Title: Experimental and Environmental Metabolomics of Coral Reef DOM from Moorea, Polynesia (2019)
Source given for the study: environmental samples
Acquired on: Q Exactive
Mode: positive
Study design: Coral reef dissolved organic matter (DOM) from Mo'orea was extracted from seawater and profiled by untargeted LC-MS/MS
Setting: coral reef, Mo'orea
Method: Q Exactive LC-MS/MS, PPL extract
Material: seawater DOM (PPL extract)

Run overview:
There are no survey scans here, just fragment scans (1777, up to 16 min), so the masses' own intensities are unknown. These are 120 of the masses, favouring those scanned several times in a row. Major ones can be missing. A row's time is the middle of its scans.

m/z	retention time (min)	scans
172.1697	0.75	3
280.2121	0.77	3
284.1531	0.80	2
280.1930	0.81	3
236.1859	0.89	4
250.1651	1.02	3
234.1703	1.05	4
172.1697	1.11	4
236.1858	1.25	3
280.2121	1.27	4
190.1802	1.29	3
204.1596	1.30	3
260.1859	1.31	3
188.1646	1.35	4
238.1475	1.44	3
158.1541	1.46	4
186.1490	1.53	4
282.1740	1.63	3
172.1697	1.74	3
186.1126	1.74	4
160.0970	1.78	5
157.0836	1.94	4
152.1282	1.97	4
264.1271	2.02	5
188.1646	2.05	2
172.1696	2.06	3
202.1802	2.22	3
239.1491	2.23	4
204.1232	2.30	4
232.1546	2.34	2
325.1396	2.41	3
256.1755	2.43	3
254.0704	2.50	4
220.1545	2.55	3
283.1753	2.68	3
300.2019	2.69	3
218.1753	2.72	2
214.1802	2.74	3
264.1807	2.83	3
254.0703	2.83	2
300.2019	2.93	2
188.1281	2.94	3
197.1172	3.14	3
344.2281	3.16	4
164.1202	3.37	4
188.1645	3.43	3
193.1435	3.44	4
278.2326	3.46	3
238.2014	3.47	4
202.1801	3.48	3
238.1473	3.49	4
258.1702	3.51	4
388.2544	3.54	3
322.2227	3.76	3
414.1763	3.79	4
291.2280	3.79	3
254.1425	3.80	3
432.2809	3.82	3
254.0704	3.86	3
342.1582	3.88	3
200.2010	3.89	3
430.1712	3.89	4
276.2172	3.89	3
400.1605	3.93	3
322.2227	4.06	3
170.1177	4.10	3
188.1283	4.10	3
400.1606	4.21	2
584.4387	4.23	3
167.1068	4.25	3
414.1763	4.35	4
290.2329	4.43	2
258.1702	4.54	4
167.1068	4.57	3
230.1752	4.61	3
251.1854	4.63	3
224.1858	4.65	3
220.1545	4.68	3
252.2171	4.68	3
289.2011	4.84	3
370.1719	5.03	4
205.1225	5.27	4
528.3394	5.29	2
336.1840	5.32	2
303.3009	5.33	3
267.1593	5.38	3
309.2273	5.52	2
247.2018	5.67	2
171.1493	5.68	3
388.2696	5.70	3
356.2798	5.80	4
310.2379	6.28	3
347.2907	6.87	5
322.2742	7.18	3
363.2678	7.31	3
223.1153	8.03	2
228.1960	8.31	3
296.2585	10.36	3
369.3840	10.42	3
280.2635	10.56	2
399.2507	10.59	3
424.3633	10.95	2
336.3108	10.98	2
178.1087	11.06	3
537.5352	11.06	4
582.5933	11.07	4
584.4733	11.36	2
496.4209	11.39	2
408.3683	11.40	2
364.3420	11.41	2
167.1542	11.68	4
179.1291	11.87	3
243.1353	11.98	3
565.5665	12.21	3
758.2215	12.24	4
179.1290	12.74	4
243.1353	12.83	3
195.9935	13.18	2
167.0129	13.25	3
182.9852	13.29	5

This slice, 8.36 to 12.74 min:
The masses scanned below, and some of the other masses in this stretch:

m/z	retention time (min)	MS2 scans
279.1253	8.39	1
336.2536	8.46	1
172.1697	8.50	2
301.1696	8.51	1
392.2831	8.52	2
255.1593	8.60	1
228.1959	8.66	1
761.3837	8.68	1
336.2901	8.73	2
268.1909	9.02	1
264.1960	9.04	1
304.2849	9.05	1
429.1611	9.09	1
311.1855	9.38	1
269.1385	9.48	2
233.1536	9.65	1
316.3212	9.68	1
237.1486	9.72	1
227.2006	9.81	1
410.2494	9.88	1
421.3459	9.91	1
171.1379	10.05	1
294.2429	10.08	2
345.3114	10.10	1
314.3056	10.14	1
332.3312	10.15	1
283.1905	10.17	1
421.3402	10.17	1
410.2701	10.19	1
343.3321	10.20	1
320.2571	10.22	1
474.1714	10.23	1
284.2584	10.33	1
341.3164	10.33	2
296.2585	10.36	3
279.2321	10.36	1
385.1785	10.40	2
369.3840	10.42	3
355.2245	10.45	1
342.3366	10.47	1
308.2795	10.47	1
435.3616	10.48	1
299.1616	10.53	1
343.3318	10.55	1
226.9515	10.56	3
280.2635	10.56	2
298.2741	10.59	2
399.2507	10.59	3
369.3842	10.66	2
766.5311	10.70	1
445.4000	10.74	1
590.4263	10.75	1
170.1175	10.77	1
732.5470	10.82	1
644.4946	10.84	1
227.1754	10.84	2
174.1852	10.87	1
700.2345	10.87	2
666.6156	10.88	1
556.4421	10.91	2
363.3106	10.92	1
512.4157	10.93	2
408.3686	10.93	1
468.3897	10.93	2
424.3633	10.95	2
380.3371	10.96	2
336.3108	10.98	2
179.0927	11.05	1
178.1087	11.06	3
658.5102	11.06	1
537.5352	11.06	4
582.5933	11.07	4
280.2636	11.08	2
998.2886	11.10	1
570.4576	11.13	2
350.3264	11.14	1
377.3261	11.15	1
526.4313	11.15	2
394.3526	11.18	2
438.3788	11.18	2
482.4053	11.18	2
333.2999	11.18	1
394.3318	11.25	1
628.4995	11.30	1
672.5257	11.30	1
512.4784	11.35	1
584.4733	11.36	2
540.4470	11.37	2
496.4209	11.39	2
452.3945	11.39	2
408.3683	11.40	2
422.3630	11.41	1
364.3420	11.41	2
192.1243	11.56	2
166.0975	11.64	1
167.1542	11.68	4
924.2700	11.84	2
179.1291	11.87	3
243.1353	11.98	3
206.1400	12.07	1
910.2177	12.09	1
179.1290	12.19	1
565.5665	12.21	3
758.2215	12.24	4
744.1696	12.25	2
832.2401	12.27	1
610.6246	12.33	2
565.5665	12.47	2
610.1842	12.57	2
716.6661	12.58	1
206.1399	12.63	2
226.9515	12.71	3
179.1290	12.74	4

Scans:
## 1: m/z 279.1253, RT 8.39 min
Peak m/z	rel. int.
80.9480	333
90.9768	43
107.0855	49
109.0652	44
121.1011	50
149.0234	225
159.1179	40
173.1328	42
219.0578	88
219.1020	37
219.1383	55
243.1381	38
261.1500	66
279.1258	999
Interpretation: Fragments with one fitting formula: 173.1328 C13H17+, 121.1011 C9H13+, 109.0652 C7H9O+, 107.0855 C8H11+.

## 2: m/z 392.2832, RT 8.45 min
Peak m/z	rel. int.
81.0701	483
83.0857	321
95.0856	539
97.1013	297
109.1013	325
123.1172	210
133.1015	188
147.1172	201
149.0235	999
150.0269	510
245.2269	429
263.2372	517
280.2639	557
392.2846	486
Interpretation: Tentative formulas, best first: C20H42NO4S+, score 0.76. If C20H42NO4S+: fragments: 280.2639 C18H34NO+, 263.2372 C18H31O+, 245.2269 C18H29+, 147.1172 C11H15+, 133.1015 C10H13+, 123.1172 C9H15+, 109.1013 C8H13+, 97.1013 C7H13+, 95.0856 C7H11+, 83.0857 C6H11+, 81.0701 C6H9+.

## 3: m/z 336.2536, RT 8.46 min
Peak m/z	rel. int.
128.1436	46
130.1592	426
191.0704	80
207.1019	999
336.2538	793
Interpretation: Best ion formula, uncertain: C20H34NO3+. Confidence 0.85.
Peaks:
  128.1436 = C8H18N+
  130.1592 = C8H20N+
  207.1019 = C12H15O3+ loss of C8H19N
  336.2538 = precursor

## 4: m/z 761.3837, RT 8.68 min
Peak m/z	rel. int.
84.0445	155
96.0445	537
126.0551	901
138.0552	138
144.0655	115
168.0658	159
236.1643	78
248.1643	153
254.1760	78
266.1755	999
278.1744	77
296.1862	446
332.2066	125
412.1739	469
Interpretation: Fragments with one fitting formula: 168.0658 C8H10NO3+, 144.0655 C6H10NO3+, 138.0552 C7H8NO2+, 126.0551 C6H8NO2+, 96.0445 C5H6NO+, 84.0445 C4H6NO+. Possible markers: 84.0445 (glutamate or glutamine fragment).

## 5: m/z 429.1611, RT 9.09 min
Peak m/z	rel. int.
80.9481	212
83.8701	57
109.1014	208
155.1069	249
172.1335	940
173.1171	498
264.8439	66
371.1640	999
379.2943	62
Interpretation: Fragments with one fitting formula: 172.1335 C9H18NO2+, 155.1069 C9H15O2+, 109.1014 C8H13+.

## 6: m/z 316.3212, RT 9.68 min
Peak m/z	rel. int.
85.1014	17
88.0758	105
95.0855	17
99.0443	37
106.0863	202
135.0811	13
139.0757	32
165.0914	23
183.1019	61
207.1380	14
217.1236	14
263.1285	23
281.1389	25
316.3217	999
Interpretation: Best ion formula, uncertain: C19H42NO2+. A better scan would help confirm this. Confidence 0.83.
Peaks:
  85.1014 = C6H13+
  88.0758 = C4H10NO+
  95.0855 = C7H11+
  106.0863 = C4H12NO2+
  316.3217 = precursor
Chance of each structure:
  9% 2-[2-hydroxyethyl(pentadecyl)amino]ethanol, CCCCCCCCCCCCCCCN(CCO)CCO as [M+H]+
  7% FA 19:0, CCCCCCCCCCCCCCCCCCC(=O)O as [M+NH4]+
  84% not listed

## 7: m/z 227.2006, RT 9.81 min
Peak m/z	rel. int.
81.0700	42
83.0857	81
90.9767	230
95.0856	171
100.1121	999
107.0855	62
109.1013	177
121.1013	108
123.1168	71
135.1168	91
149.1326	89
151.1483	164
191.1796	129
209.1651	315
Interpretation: C14H27O2+; most likely C14H26O2 as [M+H]+. No structure assigned. Some main peaks are unassigned, so the spectrum may be mixed.

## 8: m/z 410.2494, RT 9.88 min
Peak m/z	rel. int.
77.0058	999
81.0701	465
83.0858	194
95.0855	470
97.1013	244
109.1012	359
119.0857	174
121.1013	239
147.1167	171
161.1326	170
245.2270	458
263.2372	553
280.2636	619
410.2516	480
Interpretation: Fragments with one fitting formula: 161.1326 C12H17+, 147.1167 C11H15+, 121.1013 C9H13+, 119.0857 C9H11+, 109.1012 C8H13+, 97.1013 C7H13+, 95.0855 C7H11+, 83.0858 C6H11+, 81.0701 C6H9+.

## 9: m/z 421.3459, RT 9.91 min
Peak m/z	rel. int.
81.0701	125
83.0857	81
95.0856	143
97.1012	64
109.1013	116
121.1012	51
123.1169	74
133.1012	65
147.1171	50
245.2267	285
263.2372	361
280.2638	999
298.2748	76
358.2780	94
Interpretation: Fragments with one fitting formula: 133.1012 C10H13+, 123.1169 C9H15+, 121.1012 C9H13+, 109.1013 C8H13+, 97.1012 C7H13+, 95.0856 C7H11+, 83.0857 C6H11+, 81.0701 C6H9+.

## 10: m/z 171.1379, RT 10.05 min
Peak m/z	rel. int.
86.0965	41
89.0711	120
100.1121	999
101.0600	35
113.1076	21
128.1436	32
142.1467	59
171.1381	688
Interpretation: C10H19O2+; most likely C10H18O2 as [M+H]+. No structure assigned. Some main peaks are unassigned, so the spectrum may be mixed.

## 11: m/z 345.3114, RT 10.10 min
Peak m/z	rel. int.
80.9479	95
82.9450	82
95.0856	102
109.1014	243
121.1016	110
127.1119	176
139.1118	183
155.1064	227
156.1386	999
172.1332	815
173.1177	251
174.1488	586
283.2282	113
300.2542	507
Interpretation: Best ion formula, uncertain: C19H41N2O3+. Confidence 0.56.
Peaks:
  95.0856 = C7H11+
  109.1014 = C8H13+
  121.1016 = C9H13+
  127.1119 = C8H15O+
  139.1118 = C9H15O+
  155.1064 = C9H15O2+
  156.1386 = C9H18NO+ loss of C10H23NO2
  172.1332 = C9H18NO2+ loss of C10H23NO
  173.1177 = C9H17O3+ loss of C10H24N2
  174.1488 = C9H20NO2+ loss of C10H21NO
  300.2542 = C17H34NO3+ loss of C2H7N

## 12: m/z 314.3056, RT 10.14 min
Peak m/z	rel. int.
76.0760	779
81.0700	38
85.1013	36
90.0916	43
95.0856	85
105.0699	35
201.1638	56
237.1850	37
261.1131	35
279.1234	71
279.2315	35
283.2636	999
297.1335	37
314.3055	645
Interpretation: C19H40NO2+; most likely C19H39NO2 as [M+H]+. No structure assigned. Confidence 0.97.
Peaks:
  76.0760 = C3H10NO+
  90.0916 = C4H12NO+
  95.0856 = C7H11+
  283.2636 = C18H35O2+ loss of CH5N
  314.3055 = precursor
Chance of each structure for C19H39NO2 [M+H]+:
  16% N-(2-hydroxyethyl)-N-methylhexadecanamide, CCCCCCCCCCCCCCCC(=O)N(C)CCO
  84% not listed

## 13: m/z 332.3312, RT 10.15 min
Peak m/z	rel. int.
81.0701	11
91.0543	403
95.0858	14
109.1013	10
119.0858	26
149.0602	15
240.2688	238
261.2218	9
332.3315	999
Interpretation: The ion is C23H42N+. Confidence 1.00.
Peaks:
  91.0543 = C7H7+
  119.0858 = C9H11+
  240.2688 = C16H34N+ loss of C7H8
  332.3315 = precursor

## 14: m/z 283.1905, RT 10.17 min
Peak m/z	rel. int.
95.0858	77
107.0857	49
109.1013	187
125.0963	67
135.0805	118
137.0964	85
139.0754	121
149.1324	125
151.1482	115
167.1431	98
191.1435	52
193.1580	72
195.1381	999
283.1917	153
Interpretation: C16H27O4+; most likely C16H26O4 as [M+H]+. No structure assigned. Confidence 0.94.
Peaks:
  95.0858 = C7H11+ loss of C9H16O4
  107.0857 = C8H11+ loss of C8H16O4
  109.1013 = C8H13+ loss of C8H14O4
  125.0963 = C8H13O+ loss of C8H14O3
  135.0805 = C9H11O+ loss of C7H16O3
  137.0964 = C9H13O+ loss of C7H14O3
  139.0754 = C8H11O2+ loss of C8H16O2
  149.1324 = C11H17+ loss of C5H10O4
  151.1482 = C11H19+ loss of C5H8O4
  167.1431 = C11H19O+ loss of C5H8O3
  191.1435 = C13H19O+ loss of C3H8O3
  193.1580 = C13H21O+ loss of C3H6O3
  195.1381 = C12H19O2+ loss of C4H8O2
  283.1917 = precursor

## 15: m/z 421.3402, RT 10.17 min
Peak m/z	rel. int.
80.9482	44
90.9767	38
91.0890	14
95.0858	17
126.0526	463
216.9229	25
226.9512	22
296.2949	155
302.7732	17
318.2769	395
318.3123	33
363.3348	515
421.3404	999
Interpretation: Likely pendecamaine, CCCCCCCCCCCCCCCC(=O)NCCC[N+](C)(C)CC(=O)[O-] or a close isomer (C23H46N2O3, [M+Na]+). Confidence 0.77.
Peaks:
  126.0526 = C4H9NNaO2+
  296.2949 = C19H38NO+ loss of C4H8NNaO2
  318.2769 = C19H37NNaO+ loss of C4H9NO2
  318.3123 = C20H41NNa+ loss of C3H5NO3
  363.3348 = C21H44N2NaO+ loss of C2H2O2
  421.3404 = precursor

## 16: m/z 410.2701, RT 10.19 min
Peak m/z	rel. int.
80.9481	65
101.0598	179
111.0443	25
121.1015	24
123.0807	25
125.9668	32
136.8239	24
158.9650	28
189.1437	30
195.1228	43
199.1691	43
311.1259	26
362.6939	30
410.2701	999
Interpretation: Fragments with one fitting formula: 123.0807 C8H11O+, 121.1015 C9H13+, 111.0443 C6H7O2+, 101.0598 C5H9O2+.

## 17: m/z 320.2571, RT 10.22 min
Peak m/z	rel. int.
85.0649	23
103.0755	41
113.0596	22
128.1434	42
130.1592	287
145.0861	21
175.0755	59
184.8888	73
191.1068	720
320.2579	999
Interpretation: Best ion formula, uncertain: C20H34NO2+. Confidence 0.71.
Peaks:
  103.0755 = C5H11O2+
  128.1434 = C8H18N+ loss of C12H16O2
  130.1592 = C8H20N+ loss of C12H14O2
  175.0755 = C11H11O2+
  191.1068 = C12H15O2+ loss of C8H19N
  320.2579 = precursor

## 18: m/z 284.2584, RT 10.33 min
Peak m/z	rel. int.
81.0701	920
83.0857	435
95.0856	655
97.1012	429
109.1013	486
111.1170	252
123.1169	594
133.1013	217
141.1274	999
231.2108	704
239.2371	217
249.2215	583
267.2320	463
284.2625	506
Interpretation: The ion is C17H34NO2+. Confidence 1.00.
Peaks:
  81.0701 = C6H9+
  83.0857 = C6H11+
  95.0856 = C7H11+ loss of C10H23NO2
  97.1012 = C7H13+ loss of C10H21NO2
  109.1013 = C8H13+ loss of C9H21NO2
  111.1170 = C8H15+ loss of C9H19NO2
  123.1169 = C9H15+ loss of C8H19NO2
  133.1013 = C10H13+
  141.1274 = C9H17O+ loss of C8H17NO
  231.2108 = C17H27+ loss of 2 H2O + NH3
  239.2371 = C16H31O+ loss of CH3NO
  249.2215 = C17H29O+ loss of H2O + NH3
  267.2320 = C17H31O2+ loss of NH3

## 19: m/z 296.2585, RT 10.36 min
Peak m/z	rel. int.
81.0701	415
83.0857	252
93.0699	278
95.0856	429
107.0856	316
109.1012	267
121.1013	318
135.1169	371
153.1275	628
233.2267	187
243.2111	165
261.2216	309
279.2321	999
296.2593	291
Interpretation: The ion is C18H34NO2+. Confidence 1.00.
Peaks:
  81.0701 = C6H9+
  83.0857 = C6H11+
  93.0699 = C7H9+
  95.0856 = C7H11+
  107.0856 = C8H11+ loss of C10H23NO2
  109.1012 = C8H13+ loss of C10H21NO2
  121.1013 = C9H13+ loss of C9H21NO2
  135.1169 = C10H15+ loss of C8H19NO2
  153.1275 = C10H17O+ loss of C8H17NO
  233.2267 = C17H29+ loss of CH5NO2
  243.2111 = C18H27+ loss of 2 H2O + NH3
  261.2216 = C18H29O+ loss of H2O + NH3
  279.2321 = C18H31O2+ loss of NH3
  296.2593 = precursor

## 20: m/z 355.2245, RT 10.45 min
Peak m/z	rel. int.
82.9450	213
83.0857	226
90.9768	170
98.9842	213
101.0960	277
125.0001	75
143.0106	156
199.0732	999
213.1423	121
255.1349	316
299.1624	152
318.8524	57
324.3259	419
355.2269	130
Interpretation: Best ion formula, uncertain: C23H31O3+. Some main peaks are unassigned, so the spectrum may be mixed.

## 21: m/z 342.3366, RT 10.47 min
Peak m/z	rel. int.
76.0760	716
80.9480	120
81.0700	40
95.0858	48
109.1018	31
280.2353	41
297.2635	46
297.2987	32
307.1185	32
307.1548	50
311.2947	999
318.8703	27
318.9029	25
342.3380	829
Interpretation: C21H44NO2+; most likely C21H43NO2 as [M+H]+. No structure assigned. Confidence 0.82.
Peaks:
  76.0760 = C3H10NO+
  81.0700 = C6H9+
  95.0858 = C7H11+
  311.2947 = C20H39O2+ loss of CH5N
  342.3380 = precursor
Chance of each structure for C21H43NO2 [M+H]+:
  17% N-(3-hydroxypropyl)octadecanamide, CCCCCCCCCCCCCCCCCC(=O)NCCCO
  83% not listed

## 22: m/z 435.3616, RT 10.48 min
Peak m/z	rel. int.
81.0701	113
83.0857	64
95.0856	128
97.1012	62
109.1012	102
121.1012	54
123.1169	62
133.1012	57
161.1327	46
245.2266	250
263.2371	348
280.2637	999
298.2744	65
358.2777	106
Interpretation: Fragments with one fitting formula: 133.1012 C10H13+, 123.1169 C9H15+, 121.1012 C9H13+, 109.1012 C8H13+, 97.1012 C7H13+, 95.0856 C7H11+, 83.0857 C6H11+, 81.0701 C6H9+.

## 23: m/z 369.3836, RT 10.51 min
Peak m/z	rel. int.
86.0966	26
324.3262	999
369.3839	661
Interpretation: Likely Stearamidopropyl dimethylamine, CCCCCCCCCCCCCCCCCC(=O)NCCCN(C)C or a close isomer (C23H48N2O, [M+H]+). Confidence 0.81.
Peaks:
  324.3262 = C21H42NO+ loss of C2H7N
  369.3839 = precursor

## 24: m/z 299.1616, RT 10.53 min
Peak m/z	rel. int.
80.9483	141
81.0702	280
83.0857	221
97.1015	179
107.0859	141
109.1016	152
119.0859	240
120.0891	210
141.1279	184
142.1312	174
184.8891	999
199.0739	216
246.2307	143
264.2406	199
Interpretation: Best ion formula, uncertain: C17H24NaO3+. Confidence 0.60.
Peaks:
  81.0702 = C6H9+
  83.0857 = C6H11+
  97.1015 = C7H13+
  107.0859 = C8H11+ loss of C9H13NaO3
  109.1016 = C8H13+ loss of C9H11NaO3
  119.0859 = C9H11+ loss of C8H13NaO3
  141.1279 = C9H17O+ loss of C8H7NaO2
  199.0739 = C11H12NaO2+ loss of C6H12O

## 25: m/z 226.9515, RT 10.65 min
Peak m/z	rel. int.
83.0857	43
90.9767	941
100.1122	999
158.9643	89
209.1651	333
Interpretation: Likely salt cluster ion. A better scan would help confirm this. Confidence 0.95.

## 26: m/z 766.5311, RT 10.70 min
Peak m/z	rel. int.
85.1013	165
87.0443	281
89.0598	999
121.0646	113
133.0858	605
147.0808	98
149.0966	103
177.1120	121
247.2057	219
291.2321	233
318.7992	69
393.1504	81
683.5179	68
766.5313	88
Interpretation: [M+NH4]+ of C39H72O13; a weak lead is CCCCCCCCCc1ccc(OCCOCCOCCOCCOCCOCCOCCOCCOCCOCCOCCOCCO)cc1 or something close to it. Confidence 0.52.
Peaks:
  85.1013 = C6H13+
  87.0443 = C4H7O2+
  89.0598 = C4H9O2+
  121.0646 = C8H9O+
  133.0858 = C6H13O3+
  147.0808 = C10H11O+
  149.0966 = C10H13O+
  177.1120 = C8H17O4+
  247.2057 = C17H27O+
  291.2321 = C19H31O2+
  766.5313 = precursor
Chance of each structure for C39H72O13 [M+NH4]+:
  33% CCCCCCCCCc1ccc(OCCOCCOCCOCCOCCOCCOCCOCCOCCOCCOCCOCCO)cc1
  4% CCCCCCC(C)(C)c1ccc(OCCOCCOCCOCCOCCOCCOCCOCCOCCOCCOCCOCCO)cc1
  63% not listed

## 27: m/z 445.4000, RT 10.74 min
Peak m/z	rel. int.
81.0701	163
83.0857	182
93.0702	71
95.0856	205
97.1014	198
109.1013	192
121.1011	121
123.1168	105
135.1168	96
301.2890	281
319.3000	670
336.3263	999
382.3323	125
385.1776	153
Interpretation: Best ion formula, uncertain: C25H53N2O4+. Another ion of the same compound would help confirm this. Confidence 0.74.
Peaks:
  81.0701 = C6H9+
  83.0857 = C6H11+
  93.0702 = C7H9+
  95.0856 = C7H11+
  97.1014 = C7H13+
  109.1013 = C8H13+
  121.1011 = C9H13+
  123.1168 = C9H15+
  135.1168 = C10H15+
  301.2890 = C22H37+
  319.3000 = C22H39O+
  336.3263 = C22H42NO+
  382.3323 = C23H44NO3+

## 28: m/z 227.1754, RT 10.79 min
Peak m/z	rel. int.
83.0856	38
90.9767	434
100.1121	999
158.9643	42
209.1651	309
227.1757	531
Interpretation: [M+H]+ of C12H22N2O2; best candidate, uncertain: 1,8-diazacyclotetradecane-2,7-dione, O=C1CCCCC(=O)NCCCCCCN1. Confidence 0.65.
Peaks:
  100.1121 = C6H14N+ loss of C6H9NO2
  209.1651 = C12H21N2O+ loss of H2O
  227.1757 = precursor
Chance of each structure for C12H22N2O2 [M+H]+:
  65% 1,8-diazacyclotetradecane-2,7-dione, O=C1CCCCC(=O)NCCCCCCN1
  35% not listed

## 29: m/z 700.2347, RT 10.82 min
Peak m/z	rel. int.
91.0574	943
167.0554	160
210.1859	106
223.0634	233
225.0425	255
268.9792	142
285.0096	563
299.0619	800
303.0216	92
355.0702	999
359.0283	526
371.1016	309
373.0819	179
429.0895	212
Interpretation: Likely siloxane background ion. Confidence 0.95.

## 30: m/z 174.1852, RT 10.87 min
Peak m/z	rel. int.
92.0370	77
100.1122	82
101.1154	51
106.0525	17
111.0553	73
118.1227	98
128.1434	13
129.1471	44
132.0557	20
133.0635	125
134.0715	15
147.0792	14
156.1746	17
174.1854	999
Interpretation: The ion is C10H24NO+.

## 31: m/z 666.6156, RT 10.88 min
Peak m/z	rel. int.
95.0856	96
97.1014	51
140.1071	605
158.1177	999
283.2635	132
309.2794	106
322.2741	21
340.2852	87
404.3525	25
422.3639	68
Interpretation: Fragments with one fitting formula: 158.1177 C8H16NO2+, 140.1071 C8H14NO+, 97.1014 C7H13+, 95.0856 C7H11+. Tentative formulas, best first: C45H80NO2+, score 0.25; C40H80N3O4+, score 0.11.

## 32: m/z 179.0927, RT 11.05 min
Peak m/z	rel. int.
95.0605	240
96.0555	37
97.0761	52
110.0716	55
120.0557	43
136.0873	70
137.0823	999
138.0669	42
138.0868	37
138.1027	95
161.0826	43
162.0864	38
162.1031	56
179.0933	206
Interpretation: C8H11N4O+; most likely C8H10N4O as [M+H]+. No structure assigned. Confidence 0.82.
Peaks:
  95.0605 = C5H7N2+ loss of C3H4N2O
  97.0761 = C5H9N2+ loss of C3H2N2O
  110.0716 = C5H8N3+ loss of C3H3NO
  120.0557 = C6H6N3+ loss of C2H5NO
  136.0873 = C7H10N3+ loss of HNCO
  137.0823 = C6H9N4+ loss of C2H2O
  138.0669 = C6H8N3O+ loss of C2H3N
  161.0826 = C8H9N4+ loss of H2O
  179.0933 = precursor

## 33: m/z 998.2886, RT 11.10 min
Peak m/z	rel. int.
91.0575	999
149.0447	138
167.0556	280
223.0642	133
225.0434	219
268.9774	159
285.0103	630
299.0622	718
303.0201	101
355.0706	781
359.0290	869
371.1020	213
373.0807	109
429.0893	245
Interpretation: Likely siloxane background ion. Confidence 0.95.

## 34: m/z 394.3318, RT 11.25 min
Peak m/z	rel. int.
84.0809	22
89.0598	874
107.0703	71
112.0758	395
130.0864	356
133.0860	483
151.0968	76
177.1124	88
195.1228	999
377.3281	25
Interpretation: C24H44NO3+; most likely C24H43NO3 as [M+H]+. No structure assigned. Confidence 0.82.
Peaks:
  107.0703 = C4H11O3+
  112.0758 = C6H10NO+
  130.0864 = C6H12NO2+

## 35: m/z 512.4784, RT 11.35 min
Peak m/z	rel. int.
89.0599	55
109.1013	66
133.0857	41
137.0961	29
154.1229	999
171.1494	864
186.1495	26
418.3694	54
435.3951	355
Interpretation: Tentative formulas, best first: C30H62N3O3+, score 0.75. If right, neutral C30H61N3O3, [M+H]+. If C30H62N3O3+: peaks explained: 435.3951 C27H51N2O2+, 171.1494 C9H19N2O+, 154.1229 C9H16NO+, 109.1013 C8H13+.

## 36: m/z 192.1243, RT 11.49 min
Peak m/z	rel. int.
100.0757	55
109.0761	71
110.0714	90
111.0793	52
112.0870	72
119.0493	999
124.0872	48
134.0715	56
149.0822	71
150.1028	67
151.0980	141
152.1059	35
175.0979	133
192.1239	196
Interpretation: Best ion formula, uncertain: C9H14N5+.

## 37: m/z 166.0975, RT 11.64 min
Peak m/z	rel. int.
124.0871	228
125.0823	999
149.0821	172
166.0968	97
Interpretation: Best ion formula, uncertain: C8H12N3O+. A better scan would help confirm this.

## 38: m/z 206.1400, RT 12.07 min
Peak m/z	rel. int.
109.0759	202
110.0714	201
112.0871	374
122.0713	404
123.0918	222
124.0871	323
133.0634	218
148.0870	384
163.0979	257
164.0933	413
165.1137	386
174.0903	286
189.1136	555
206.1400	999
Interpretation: Best ion formula, uncertain: C10H16N5+. A better scan would help confirm this. Confidence 0.90.
Peaks:
  109.0759 = C6H9N2+ loss of C4H7N3
  110.0714 = C5H8N3+ loss of C5H8N2
  112.0871 = C5H10N3+ loss of C5H6N2
  122.0713 = C6H8N3+ loss of C4H8N2
  123.0918 = C7H11N2+ loss of C3H5N3
  124.0871 = C6H10N3+ loss of C4H6N2
  133.0634 = C7H7N3+•
  148.0870 = C8H10N3+ loss of C2H6N2
  163.0979 = C8H11N4+ loss of C2H5N
  164.0933 = C7H10N5+ loss of C3H6
  165.1137 = C8H13N4+ loss of C2H3N
  174.0903 = C9H10N4+•
  189.1136 = C10H13N4+ loss of NH3
  206.1400 = precursor

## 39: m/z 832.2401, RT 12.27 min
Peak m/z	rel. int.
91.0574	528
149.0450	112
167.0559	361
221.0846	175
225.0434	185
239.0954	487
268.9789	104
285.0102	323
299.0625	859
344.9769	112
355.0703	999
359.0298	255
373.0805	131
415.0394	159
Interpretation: Likely siloxane background ion. Confidence 0.95.

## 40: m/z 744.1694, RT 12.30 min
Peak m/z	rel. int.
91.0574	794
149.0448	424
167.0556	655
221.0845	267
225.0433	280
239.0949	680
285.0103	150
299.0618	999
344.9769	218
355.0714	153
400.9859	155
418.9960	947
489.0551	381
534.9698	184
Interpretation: Likely siloxane background ion. Confidence 0.95.

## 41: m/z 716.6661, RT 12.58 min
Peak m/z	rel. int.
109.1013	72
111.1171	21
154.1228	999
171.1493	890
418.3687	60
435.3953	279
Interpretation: Fragments with one fitting formula: 171.1493 C9H19N2O+, 154.1228 C9H16NO+, 109.1013 C8H13+. Tentative formulas, best first: C45H86N3O3+, score 0.31.

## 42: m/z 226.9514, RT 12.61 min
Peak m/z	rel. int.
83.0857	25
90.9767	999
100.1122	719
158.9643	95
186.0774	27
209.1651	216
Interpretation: Likely salt cluster ion. A better scan would help confirm this. Confidence 0.95.

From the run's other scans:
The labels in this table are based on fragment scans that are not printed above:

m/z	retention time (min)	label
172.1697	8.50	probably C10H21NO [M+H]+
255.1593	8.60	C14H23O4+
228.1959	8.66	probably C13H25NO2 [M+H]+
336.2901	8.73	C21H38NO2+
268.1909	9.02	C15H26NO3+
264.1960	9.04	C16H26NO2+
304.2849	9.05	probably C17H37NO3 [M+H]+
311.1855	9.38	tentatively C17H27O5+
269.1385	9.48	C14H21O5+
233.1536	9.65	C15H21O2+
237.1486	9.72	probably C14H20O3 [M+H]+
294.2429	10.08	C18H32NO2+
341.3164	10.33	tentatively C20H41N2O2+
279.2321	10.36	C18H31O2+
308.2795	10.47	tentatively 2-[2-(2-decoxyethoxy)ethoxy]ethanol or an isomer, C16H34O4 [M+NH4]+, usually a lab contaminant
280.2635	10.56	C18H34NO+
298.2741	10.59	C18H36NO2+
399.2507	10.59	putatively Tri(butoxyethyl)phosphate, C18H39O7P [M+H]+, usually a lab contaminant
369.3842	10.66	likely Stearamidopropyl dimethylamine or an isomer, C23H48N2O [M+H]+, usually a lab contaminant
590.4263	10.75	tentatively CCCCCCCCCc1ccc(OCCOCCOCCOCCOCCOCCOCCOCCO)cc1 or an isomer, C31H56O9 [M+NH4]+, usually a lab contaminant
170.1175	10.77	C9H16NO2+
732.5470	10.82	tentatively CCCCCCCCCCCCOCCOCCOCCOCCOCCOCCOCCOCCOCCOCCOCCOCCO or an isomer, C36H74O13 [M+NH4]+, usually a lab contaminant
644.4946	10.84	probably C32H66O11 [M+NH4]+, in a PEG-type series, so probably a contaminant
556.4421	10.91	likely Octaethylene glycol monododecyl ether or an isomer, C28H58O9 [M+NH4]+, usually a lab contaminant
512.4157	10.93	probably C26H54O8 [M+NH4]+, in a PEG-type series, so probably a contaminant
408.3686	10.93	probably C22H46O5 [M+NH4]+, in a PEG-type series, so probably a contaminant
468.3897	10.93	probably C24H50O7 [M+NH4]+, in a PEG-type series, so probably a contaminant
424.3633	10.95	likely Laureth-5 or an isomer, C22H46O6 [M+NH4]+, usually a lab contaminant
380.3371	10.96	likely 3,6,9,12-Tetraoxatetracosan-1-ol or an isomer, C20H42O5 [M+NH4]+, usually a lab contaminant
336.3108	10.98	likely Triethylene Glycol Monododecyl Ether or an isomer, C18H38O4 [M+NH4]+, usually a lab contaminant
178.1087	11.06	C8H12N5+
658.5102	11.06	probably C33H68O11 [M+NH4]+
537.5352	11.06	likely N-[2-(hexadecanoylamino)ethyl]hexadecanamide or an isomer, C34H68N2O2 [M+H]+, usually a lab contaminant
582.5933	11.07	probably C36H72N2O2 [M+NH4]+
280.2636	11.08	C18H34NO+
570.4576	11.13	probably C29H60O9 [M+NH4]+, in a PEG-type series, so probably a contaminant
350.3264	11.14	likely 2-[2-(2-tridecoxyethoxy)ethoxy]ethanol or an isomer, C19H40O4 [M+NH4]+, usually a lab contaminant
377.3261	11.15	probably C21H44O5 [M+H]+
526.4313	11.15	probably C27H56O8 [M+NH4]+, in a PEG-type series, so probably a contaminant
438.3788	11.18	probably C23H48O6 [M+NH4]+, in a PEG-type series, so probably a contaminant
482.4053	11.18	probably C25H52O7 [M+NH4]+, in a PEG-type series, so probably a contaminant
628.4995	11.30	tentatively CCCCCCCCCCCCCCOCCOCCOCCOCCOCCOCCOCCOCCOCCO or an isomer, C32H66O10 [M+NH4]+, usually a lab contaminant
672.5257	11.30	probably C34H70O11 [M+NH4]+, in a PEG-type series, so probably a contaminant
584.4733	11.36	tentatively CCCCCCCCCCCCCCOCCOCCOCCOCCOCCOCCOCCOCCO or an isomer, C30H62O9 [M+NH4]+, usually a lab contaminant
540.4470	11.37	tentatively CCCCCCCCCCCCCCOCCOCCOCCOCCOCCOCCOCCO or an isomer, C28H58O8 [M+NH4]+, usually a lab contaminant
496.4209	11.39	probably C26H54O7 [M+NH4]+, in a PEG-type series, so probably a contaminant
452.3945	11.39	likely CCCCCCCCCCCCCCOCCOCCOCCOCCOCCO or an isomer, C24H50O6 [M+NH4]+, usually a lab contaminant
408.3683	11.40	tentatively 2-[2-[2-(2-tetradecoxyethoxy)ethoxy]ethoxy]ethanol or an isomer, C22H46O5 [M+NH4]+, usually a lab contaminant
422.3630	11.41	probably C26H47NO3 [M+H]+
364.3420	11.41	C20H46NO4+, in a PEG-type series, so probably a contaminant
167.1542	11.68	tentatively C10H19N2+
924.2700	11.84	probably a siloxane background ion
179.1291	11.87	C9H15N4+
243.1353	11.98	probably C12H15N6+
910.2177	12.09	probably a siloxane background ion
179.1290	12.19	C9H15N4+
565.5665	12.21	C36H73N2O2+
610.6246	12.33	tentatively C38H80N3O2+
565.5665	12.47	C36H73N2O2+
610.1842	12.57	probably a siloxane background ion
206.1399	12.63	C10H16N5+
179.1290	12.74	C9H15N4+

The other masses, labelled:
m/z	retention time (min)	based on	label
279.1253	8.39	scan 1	no label
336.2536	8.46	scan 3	tentatively C20H34NO3+
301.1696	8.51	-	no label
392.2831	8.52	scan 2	no label
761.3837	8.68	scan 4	no label
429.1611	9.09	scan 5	no label
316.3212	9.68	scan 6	tentatively C19H42NO2+
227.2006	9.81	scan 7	probably C14H26O2 [M+H]+ (the spectrum may be mixed)
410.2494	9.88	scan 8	no label
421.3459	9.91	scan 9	no label
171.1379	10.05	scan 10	probably C10H18O2 [M+H]+ (the spectrum may be mixed)
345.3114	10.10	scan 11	tentatively C19H41N2O3+
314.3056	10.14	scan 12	probably C19H39NO2 [M+H]+
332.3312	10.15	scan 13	C23H42N+
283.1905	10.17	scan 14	probably C16H26O4 [M+H]+
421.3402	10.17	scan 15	likely pendecamaine or an isomer, C23H46N2O3 [M+Na]+, usually a lab contaminant
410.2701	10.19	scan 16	no label
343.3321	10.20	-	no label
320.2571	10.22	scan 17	tentatively C20H34NO2+
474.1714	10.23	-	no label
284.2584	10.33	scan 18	C17H34NO2+
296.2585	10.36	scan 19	C18H34NO2+
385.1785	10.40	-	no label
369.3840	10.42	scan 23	likely Stearamidopropyl dimethylamine or an isomer, C23H48N2O [M+H]+, usually a lab contaminant
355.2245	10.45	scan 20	tentatively C23H31O3+ (the spectrum may be mixed)
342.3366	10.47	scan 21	probably C21H43NO2 [M+H]+
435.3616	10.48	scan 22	no label
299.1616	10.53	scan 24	tentatively C17H24NaO3+
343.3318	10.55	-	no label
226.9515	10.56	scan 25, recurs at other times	probably a salt cluster ion (perhaps background, or a peak's tail)
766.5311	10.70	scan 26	tentatively CCCCCCCCCc1ccc(OCCOCCOCCOCCOCCOCCOCCOCCOCCOCCOCCOCCO)cc1 or an isomer, C39H72O13 [M+NH4]+, usually a lab contaminant
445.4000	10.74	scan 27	tentatively C25H53N2O4+
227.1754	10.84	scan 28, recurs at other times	tentatively 1,8-diazacyclotetradecane-2,7-dione, C12H22N2O2 [M+H]+, usually a lab contaminant (perhaps background, or a peak's tail)
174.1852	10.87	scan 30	probably C10H24NO+
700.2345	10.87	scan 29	probably a siloxane background ion
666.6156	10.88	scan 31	no label
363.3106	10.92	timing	probably [M+H]+ of the molecule that gives 380.3371 (likely 3,6,9,12-Tetraoxatetracosan-1-ol or an isomer), usually a lab contaminant
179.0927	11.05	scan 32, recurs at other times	probably C8H10N4O [M+H]+ (perhaps background, or a peak's tail)
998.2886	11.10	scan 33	probably a siloxane background ion
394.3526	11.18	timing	probably [M+NH4]+ of the molecule that gives 377.3261 (C21H44O5)
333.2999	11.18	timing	probably [M+H]+ of the molecule that gives 350.3264 (likely 2-[2-(2-tridecoxyethoxy)ethoxy]ethanol or an isomer), usually a lab contaminant
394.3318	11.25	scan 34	probably C24H43NO3 [M+H]+
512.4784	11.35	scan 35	no label
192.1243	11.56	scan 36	tentatively C9H14N5+
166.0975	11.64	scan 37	tentatively C8H12N3O+
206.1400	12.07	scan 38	tentatively C10H16N5+
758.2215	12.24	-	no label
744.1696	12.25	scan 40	probably a siloxane background ion
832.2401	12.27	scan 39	probably a siloxane background ion
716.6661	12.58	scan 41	no label
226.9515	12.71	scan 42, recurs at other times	probably a salt cluster ion (perhaps background, or a peak's tail)

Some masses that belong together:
- At 10.96 min, 2 masses probably come from one molecule, likely 3,6,9,12-Tetraoxatetracosan-1-ol or an isomer (C20H42O5), usually a lab contaminant: 380.3371 [M+NH4]+ and 363.3106 [M+H]+.
- At 11.14 min, 2 masses probably come from one molecule, likely 2-[2-(2-tridecoxyethoxy)ethoxy]ethanol or an isomer (C19H40O4), usually a lab contaminant: 350.3264 [M+NH4]+ and 333.2999 [M+H]+.
- At 11.15 min, 2 masses probably come from one molecule, C21H44O5: 377.3261 [M+H]+ and 394.3526 [M+NH4]+.